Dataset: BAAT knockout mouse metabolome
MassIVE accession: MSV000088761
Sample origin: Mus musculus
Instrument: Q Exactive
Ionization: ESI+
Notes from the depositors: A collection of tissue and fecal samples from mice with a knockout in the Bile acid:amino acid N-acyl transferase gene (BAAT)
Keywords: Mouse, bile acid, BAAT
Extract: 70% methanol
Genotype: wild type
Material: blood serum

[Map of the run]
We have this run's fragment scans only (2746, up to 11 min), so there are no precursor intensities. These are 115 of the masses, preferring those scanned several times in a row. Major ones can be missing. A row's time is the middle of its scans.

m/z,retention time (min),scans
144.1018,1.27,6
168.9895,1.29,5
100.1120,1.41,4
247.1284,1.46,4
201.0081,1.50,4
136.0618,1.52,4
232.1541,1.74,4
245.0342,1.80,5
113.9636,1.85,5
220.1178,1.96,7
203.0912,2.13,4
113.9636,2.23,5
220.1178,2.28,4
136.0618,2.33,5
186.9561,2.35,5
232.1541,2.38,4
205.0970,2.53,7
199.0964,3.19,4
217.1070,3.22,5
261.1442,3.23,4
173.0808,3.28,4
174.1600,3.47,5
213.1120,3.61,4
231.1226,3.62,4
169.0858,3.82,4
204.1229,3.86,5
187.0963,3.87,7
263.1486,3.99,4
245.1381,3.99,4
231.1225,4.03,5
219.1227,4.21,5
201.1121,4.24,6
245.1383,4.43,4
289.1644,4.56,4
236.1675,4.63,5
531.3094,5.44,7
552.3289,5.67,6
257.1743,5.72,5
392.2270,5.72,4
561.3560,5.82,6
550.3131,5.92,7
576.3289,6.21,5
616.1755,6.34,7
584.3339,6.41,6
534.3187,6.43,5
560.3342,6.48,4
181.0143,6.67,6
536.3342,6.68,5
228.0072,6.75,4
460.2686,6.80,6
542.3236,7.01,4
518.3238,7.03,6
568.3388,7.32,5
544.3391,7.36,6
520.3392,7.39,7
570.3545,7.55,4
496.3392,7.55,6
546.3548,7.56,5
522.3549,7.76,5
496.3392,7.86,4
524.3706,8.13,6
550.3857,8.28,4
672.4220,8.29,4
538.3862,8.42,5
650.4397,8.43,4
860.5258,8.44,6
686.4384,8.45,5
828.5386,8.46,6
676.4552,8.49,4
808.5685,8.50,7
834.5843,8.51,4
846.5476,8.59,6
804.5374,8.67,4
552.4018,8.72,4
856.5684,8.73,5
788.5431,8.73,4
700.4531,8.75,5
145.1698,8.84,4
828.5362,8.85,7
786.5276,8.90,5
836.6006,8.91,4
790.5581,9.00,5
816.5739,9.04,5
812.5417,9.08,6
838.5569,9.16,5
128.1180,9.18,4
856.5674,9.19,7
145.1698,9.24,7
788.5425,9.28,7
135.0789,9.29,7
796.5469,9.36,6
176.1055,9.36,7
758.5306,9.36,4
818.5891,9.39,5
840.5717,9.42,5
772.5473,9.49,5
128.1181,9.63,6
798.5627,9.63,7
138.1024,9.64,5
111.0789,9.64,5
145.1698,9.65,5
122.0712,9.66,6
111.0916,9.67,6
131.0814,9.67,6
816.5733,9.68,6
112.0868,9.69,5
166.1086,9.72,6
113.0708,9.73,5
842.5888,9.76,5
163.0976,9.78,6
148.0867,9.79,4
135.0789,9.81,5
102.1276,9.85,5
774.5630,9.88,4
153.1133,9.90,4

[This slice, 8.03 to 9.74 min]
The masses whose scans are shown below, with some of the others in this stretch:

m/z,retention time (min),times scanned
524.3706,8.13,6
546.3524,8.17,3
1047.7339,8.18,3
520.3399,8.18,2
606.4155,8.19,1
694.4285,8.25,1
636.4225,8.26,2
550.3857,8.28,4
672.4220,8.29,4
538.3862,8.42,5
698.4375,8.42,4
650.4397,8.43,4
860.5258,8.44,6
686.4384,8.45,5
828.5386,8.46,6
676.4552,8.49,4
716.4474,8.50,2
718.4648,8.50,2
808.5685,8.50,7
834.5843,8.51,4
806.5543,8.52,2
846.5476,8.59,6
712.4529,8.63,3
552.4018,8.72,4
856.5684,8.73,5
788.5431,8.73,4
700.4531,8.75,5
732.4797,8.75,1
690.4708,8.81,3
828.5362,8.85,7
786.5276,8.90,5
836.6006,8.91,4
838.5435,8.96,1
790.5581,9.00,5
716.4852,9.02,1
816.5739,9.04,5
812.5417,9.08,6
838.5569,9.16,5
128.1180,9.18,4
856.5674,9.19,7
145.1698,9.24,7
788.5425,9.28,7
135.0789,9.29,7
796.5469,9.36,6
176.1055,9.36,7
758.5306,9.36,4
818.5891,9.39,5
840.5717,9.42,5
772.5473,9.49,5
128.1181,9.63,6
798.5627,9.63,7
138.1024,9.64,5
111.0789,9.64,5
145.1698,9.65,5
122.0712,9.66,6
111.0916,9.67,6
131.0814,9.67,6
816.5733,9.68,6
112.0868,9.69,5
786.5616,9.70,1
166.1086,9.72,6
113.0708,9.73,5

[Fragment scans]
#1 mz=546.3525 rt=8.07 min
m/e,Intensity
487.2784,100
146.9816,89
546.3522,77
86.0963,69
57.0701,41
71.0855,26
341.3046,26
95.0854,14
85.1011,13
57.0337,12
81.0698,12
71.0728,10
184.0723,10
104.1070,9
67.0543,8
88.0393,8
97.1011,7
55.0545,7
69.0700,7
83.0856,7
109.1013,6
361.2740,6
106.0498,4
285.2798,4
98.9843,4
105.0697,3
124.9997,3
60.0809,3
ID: Likely formula C26H54NO7P ([M+Na]+, ion C26H54NNaO7P+). Estimated probability 0.98. Class: Glycerophospholipids.
Annotated peaks: 55.0545: C4H7+ | 57.0337: C3H5O+ | 57.0701: C4H9+ | 67.0543: C5H7+ | 69.0700: C5H9+ | 71.0855: C5H11+ | 81.0698: C6H9+ | 83.0856: C6H11+ | 85.1011: C6H13+ | 86.0963: C5H12N+ | 88.0393: C3H6NO2+ | 95.0854: C7H11+ | 97.1011: C7H13+ | 104.1070: C5H14NO+ | 106.0498: C3H8NO3+ | 109.1013: C8H13+ | 146.9816: C2H5NaO4P+ | 341.3046: C21H41O3+ | 361.2740: C23H37O3+ | 487.2784: C23H45NaO7P+ (loss of C3H9N) | 546.3522: C26H54NNaO7P+ (precursor)

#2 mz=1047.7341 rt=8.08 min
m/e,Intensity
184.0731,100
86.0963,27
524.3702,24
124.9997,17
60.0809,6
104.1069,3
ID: Comes out with scan 1, and together they fit one molecule, C26H54NO7P, as [M+Na]+ there and [2M+H]+ here. That would make the ion C52H109N2O14P2+.
Annotated peaks: 60.0809: C3H10N+ | 86.0963: C5H12N+ | 124.9997: C2H6O4P+ | 184.0731: C5H15NO4P+

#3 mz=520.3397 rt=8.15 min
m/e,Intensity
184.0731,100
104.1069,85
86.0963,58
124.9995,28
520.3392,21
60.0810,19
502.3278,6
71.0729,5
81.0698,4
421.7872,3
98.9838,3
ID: lysophosphatidylcholine; LPC 18:2; C26H50NO7P; [M+H]+.
Annotated peaks: 60.0810: C3H10N+ | 81.0698: C6H9+ | 86.0963: C5H12N+ | 104.1069: C5H14NO+ | 124.9995: C2H6O4P+ | 184.0731: C5H15NO4P+ | 502.3278: C26H49NO6P+ (loss of H2O) | 520.3392: C26H51NO7P+ (precursor)

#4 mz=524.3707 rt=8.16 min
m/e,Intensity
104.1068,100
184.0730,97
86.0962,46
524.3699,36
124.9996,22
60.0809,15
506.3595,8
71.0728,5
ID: Appears at about the same time as scan 1, and together they fit one molecule, C26H54NO7P, as [M+Na]+ there and [M+H]+ here. Lipid: LPC 18:0 (C26H54NO7P, [M+H]+).
Annotated peaks: 60.0809: C3H10N+ | 86.0962: C5H12N+ | 104.1068: C5H14NO+ | 124.9996: C2H6O4P+ | 184.0730: C5H15NO4P+ | 506.3595: C26H53NO6P+ (loss of H2O) | 524.3699: C26H55NO7P+ (precursor)

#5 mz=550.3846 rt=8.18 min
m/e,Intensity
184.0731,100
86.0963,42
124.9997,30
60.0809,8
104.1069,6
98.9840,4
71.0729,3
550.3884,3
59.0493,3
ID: Lipid: LPC 20:1 (C28H56NO7P, [M+H]+).
Annotated peaks: 60.0809: C3H10N+ | 86.0963: C5H12N+ | 104.1069: C5H14NO+ | 124.9997: C2H6O4P+ | 184.0731: C5H15NO4P+ | 550.3884: C28H57NO7P+ (precursor)

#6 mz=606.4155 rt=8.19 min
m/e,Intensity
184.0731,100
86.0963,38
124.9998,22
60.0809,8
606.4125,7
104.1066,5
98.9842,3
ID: Low-mass fragments fit 104.1066 C5H14NO+, 86.0963 C5H12N+, 60.0809 C3H10N+. No formula scored well. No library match.

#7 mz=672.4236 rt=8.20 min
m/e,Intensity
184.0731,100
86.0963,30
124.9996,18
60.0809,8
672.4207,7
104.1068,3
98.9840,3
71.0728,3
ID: Ion formula C35H63NO9P+; adduct and structure open. Estimated probability 0.96. Class: Glycerophospholipids.
Annotated peaks: 60.0809: C3H10N+ | 86.0963: C5H12N+ | 124.9996: C2H6O4P+ | 184.0731: C5H15NO4P+ | 672.4207: C35H63NO9P+ (precursor)

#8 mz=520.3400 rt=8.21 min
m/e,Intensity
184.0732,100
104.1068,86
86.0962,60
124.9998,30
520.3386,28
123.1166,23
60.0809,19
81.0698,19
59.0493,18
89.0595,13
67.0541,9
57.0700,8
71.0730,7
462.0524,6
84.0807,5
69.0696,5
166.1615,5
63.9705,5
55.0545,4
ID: Lipid: LPC 18:2 (C26H50NO7P, [M+H]+). Double-bond position and branching are not determined.
Annotated peaks: 57.0700: C4H9+ | 59.0493: C3H7O+ | 60.0809: C3H10N+ | 67.0541: C5H7+ | 69.0696: C5H9+ | 81.0698: C6H9+ | 84.0807: C5H10N+ | 86.0962: C5H12N+ | 104.1068: C5H14NO+ | 123.1166: C9H15+ | 124.9998: C2H6O4P+ | 184.0732: C5H15NO4P+ | 520.3386: C26H51NO7P+ (precursor)

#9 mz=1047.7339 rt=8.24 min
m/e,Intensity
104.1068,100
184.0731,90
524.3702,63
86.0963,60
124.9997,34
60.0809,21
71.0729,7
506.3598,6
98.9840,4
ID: Elutes with scan 4, and the two masses fit one molecule, C26H54NO7P, as [M+H]+ there and [2M+H]+ here. The ion is then C52H109N2O14P2+.
Annotated peaks: 60.0809: C3H10N+ | 86.0963: C5H12N+ | 104.1068: C5H14NO+ | 124.9997: C2H6O4P+ | 184.0731: C5H15NO4P+ | 506.3598: C26H53NO6P+

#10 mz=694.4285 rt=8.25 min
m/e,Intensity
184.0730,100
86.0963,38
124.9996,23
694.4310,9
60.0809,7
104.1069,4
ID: Candidate ion formulas, none certain: C34H65NO11P+, score 0.78; C39H61NNaO8+, score 0.22. Under C34H65NO11P+: fragment formulas: 184.0730 C5H15NO4P+, 124.9996 C2H6O4P+, 86.0963 C5H12N+, 60.0809 C3H10N+. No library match.

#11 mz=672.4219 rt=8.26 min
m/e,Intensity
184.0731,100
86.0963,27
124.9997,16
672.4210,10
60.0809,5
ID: Ion formula C35H63NO9P+; adduct and structure open. Estimated probability 0.96. Class: Glycerophospholipids.
Annotated peaks: 60.0809: C3H10N+ | 86.0963: C5H12N+ | 124.9997: C2H6O4P+ | 184.0731: C5H15NO4P+ | 672.4210: C35H63NO9P+ (precursor)

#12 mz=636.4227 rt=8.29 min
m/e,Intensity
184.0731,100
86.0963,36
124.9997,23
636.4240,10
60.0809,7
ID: Ion formula C32H63NO9P+; adduct and structure open. Estimated probability 0.99. Class: Glycerophospholipids.
Annotated peaks: 60.0809: C3H10N+ | 86.0963: C5H12N+ | 124.9997: C2H6O4P+ | 184.0731: C5H15NO4P+ | 636.4240: C32H63NO9P+ (precursor)

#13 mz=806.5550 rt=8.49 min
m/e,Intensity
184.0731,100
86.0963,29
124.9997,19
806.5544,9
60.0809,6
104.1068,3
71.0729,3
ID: Ion formula C42H81NO11P+; adduct and structure open. Estimated probability 0.96. Class: Glycerophospholipids.
Annotated peaks: 60.0809: C3H10N+ | 86.0963: C5H12N+ | 124.9997: C2H6O4P+ | 184.0731: C5H15NO4P+ | 806.5544: C42H81NO11P+ (precursor)

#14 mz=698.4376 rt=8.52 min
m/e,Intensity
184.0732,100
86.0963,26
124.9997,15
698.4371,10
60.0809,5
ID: Ion formula C35H66NNaO9P+; adduct and structure open. This ion alone may not settle the call. Estimated probability 0.95.
Annotated peaks: 60.0809: C3H10N+ | 86.0963: C5H12N+ | 698.4371: C35H66NNaO9P+ (precursor)

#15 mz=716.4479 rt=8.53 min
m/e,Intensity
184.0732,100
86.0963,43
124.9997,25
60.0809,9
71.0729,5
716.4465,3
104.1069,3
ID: Ion formula C35H68NNaO10P+; adduct and structure open. This ion alone may not settle the call. Estimated probability 0.96.
Annotated peaks: 60.0809: C3H10N+ | 86.0963: C5H12N+ | 716.4465: C35H68NNaO10P+ (precursor)

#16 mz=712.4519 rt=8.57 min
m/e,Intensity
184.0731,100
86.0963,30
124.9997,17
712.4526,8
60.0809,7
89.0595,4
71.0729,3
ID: Ion formula C38H67NO9P+; adduct and structure open. Estimated probability 0.96.
Annotated peaks: 60.0809: C3H10N+ | 86.0963: C5H12N+ | 124.9997: C2H6O4P+ | 184.0731: C5H15NO4P+ | 712.4526: C38H67NO9P+ (precursor)

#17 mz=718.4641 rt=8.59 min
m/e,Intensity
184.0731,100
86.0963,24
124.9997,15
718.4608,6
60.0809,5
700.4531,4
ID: Best formula C37H68NO10P as [M+H]+; not identified further.
Annotated peaks: 60.0809: C3H10N+ | 86.0963: C5H12N+ | 124.9997: C2H6O4P+ | 184.0731: C5H15NO4P+ | 718.4608: C37H69NO10P+ (precursor)

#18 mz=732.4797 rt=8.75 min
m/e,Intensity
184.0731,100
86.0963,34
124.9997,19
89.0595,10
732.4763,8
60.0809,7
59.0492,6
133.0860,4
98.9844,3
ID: Ion formula probably C38H71NO10P+. This ion alone may not settle the call. Estimated probability 0.75.
Annotated peaks: 59.0492: C3H7O+ | 60.0809: C3H10N+ | 86.0963: C5H12N+ | 124.9997: C2H6O4P+ | 184.0731: C5H15NO4P+ | 732.4763: C38H71NO10P+ (precursor)

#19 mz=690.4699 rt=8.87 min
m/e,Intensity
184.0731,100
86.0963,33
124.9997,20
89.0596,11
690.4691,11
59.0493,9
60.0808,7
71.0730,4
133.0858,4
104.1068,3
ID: Ion formula C36H69NO9P+; adduct and structure open. This ion alone may not settle the call. Estimated probability 0.92.
Annotated peaks: 59.0493: C3H7O+ | 60.0808: C3H10N+ | 86.0963: C5H12N+ | 124.9997: C2H6O4P+ | 184.0731: C5H15NO4P+ | 690.4691: C36H69NO9P+ (precursor)

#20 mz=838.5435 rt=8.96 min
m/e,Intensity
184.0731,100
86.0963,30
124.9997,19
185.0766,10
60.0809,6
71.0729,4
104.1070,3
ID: Low-mass fragments fit 86.0963 C5H12N+, 60.0809 C3H10N+. No formula scored well. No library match.

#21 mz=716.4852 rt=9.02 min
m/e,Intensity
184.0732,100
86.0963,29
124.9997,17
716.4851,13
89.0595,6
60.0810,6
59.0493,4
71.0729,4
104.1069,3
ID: Candidate ion formulas, none certain: C38H71NO9P+, score 0.89. Top candidate: [M+H]+ of C38H70NO9P. Under C38H71NO9P+: assigned product ions: 184.0732 C5H15NO4P+, 124.9997 C2H6O4P+, 86.0963 C5H12N+, 60.0810 C3H10N+, 59.0493 C3H7O+. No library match.

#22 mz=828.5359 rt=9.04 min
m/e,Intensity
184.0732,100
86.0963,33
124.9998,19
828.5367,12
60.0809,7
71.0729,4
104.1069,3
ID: Ion formula probably C44H79NO11P+. Estimated probability 0.87. Class: Glycerophospholipids.
Annotated peaks: 60.0809: C3H10N+ | 86.0963: C5H12N+ | 124.9998: C2H6O4P+ | 184.0732: C5H15NO4P+ | 828.5367: C44H79NO11P+ (precursor)

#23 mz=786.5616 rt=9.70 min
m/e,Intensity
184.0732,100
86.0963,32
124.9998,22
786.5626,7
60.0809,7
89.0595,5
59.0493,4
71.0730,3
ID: Ion formula probably C43H81NO9P+.
Annotated peaks: 59.0493: C3H7O+ | 60.0809: C3H10N+ | 86.0963: C5H12N+ | 124.9998: C2H6O4P+ | 184.0732: C5H15NO4P+ | 786.5626: C43H81NO9P+ (precursor)

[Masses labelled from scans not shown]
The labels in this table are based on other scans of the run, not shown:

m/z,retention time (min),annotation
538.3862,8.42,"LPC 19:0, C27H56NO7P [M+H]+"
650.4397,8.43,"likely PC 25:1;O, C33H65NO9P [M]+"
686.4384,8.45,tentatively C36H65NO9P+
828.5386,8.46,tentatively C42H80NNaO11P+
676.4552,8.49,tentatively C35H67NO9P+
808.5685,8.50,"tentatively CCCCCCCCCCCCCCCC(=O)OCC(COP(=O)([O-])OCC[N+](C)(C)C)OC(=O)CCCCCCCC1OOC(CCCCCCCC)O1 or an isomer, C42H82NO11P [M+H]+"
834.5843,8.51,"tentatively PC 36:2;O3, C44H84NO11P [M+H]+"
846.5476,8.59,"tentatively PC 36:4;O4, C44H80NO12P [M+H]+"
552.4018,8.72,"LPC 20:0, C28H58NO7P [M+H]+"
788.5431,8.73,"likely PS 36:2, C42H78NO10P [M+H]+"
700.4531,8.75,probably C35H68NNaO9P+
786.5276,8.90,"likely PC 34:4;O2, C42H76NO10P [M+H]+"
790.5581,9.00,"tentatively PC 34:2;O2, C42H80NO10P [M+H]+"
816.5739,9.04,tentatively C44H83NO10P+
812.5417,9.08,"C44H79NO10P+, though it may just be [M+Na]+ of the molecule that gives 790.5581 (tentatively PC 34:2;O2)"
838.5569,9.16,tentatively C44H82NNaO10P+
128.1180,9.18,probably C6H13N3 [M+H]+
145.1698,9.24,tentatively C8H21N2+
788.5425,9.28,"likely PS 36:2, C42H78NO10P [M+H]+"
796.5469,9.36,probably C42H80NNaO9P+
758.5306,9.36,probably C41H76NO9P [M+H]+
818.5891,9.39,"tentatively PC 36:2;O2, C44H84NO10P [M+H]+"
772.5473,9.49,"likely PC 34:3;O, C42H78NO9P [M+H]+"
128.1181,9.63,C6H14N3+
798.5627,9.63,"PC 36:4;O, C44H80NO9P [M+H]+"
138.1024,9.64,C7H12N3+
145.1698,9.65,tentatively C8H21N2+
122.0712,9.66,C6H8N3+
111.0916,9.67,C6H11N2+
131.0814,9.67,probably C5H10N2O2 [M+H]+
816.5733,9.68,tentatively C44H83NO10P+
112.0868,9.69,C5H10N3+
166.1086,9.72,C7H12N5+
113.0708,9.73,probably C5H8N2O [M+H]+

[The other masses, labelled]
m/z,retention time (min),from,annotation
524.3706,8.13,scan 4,"LPC 18:0, C26H54NO7P [M+H]+"
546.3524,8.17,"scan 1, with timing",probably [M+Na]+ of the molecule that gives 524.3706 (LPC 18:0)
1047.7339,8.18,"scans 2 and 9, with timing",probably [2M+H]+ of the molecule that gives 524.3706 (LPC 18:0)
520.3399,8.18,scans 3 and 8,"LPC 18:2, C26H50NO7P [M+H]+"
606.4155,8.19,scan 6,unassigned
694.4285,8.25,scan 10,unassigned
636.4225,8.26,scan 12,C32H63NO9P+
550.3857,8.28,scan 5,"LPC 20:1, C28H56NO7P [M+H]+"
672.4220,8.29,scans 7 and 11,C35H63NO9P+
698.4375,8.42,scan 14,probably C35H66NNaO9P+
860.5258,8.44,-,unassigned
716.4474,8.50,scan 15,probably C35H68NNaO10P+
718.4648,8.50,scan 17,probably C37H68NO10P [M+H]+
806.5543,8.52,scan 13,C42H81NO11P+
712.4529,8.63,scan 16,C38H67NO9P+
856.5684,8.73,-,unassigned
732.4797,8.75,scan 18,tentatively C38H71NO10P+
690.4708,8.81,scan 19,probably C36H69NO9P+
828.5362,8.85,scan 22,tentatively C44H79NO11P+
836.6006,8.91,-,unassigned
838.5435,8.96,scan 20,unassigned
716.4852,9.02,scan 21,unassigned
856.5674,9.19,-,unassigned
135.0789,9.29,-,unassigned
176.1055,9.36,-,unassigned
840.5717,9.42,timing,probably [M+Na]+ of the molecule that gives 818.5891 (tentatively PC 36:2;O2)
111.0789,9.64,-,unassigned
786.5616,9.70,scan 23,tentatively C43H81NO9P+

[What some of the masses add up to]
- At 8.13 min, 3 masses probably come from one molecule, LPC 18:0 (C26H54NO7P): 524.3706 [M+H]+, 546.3524 [M+Na]+ and 1047.7339 [2M+H]+.
- At 9.39 min, 2 masses probably come from one molecule, tentatively PC 36:2;O2 (C44H84NO10P): 818.5891 [M+H]+ and 840.5717 [M+Na]+.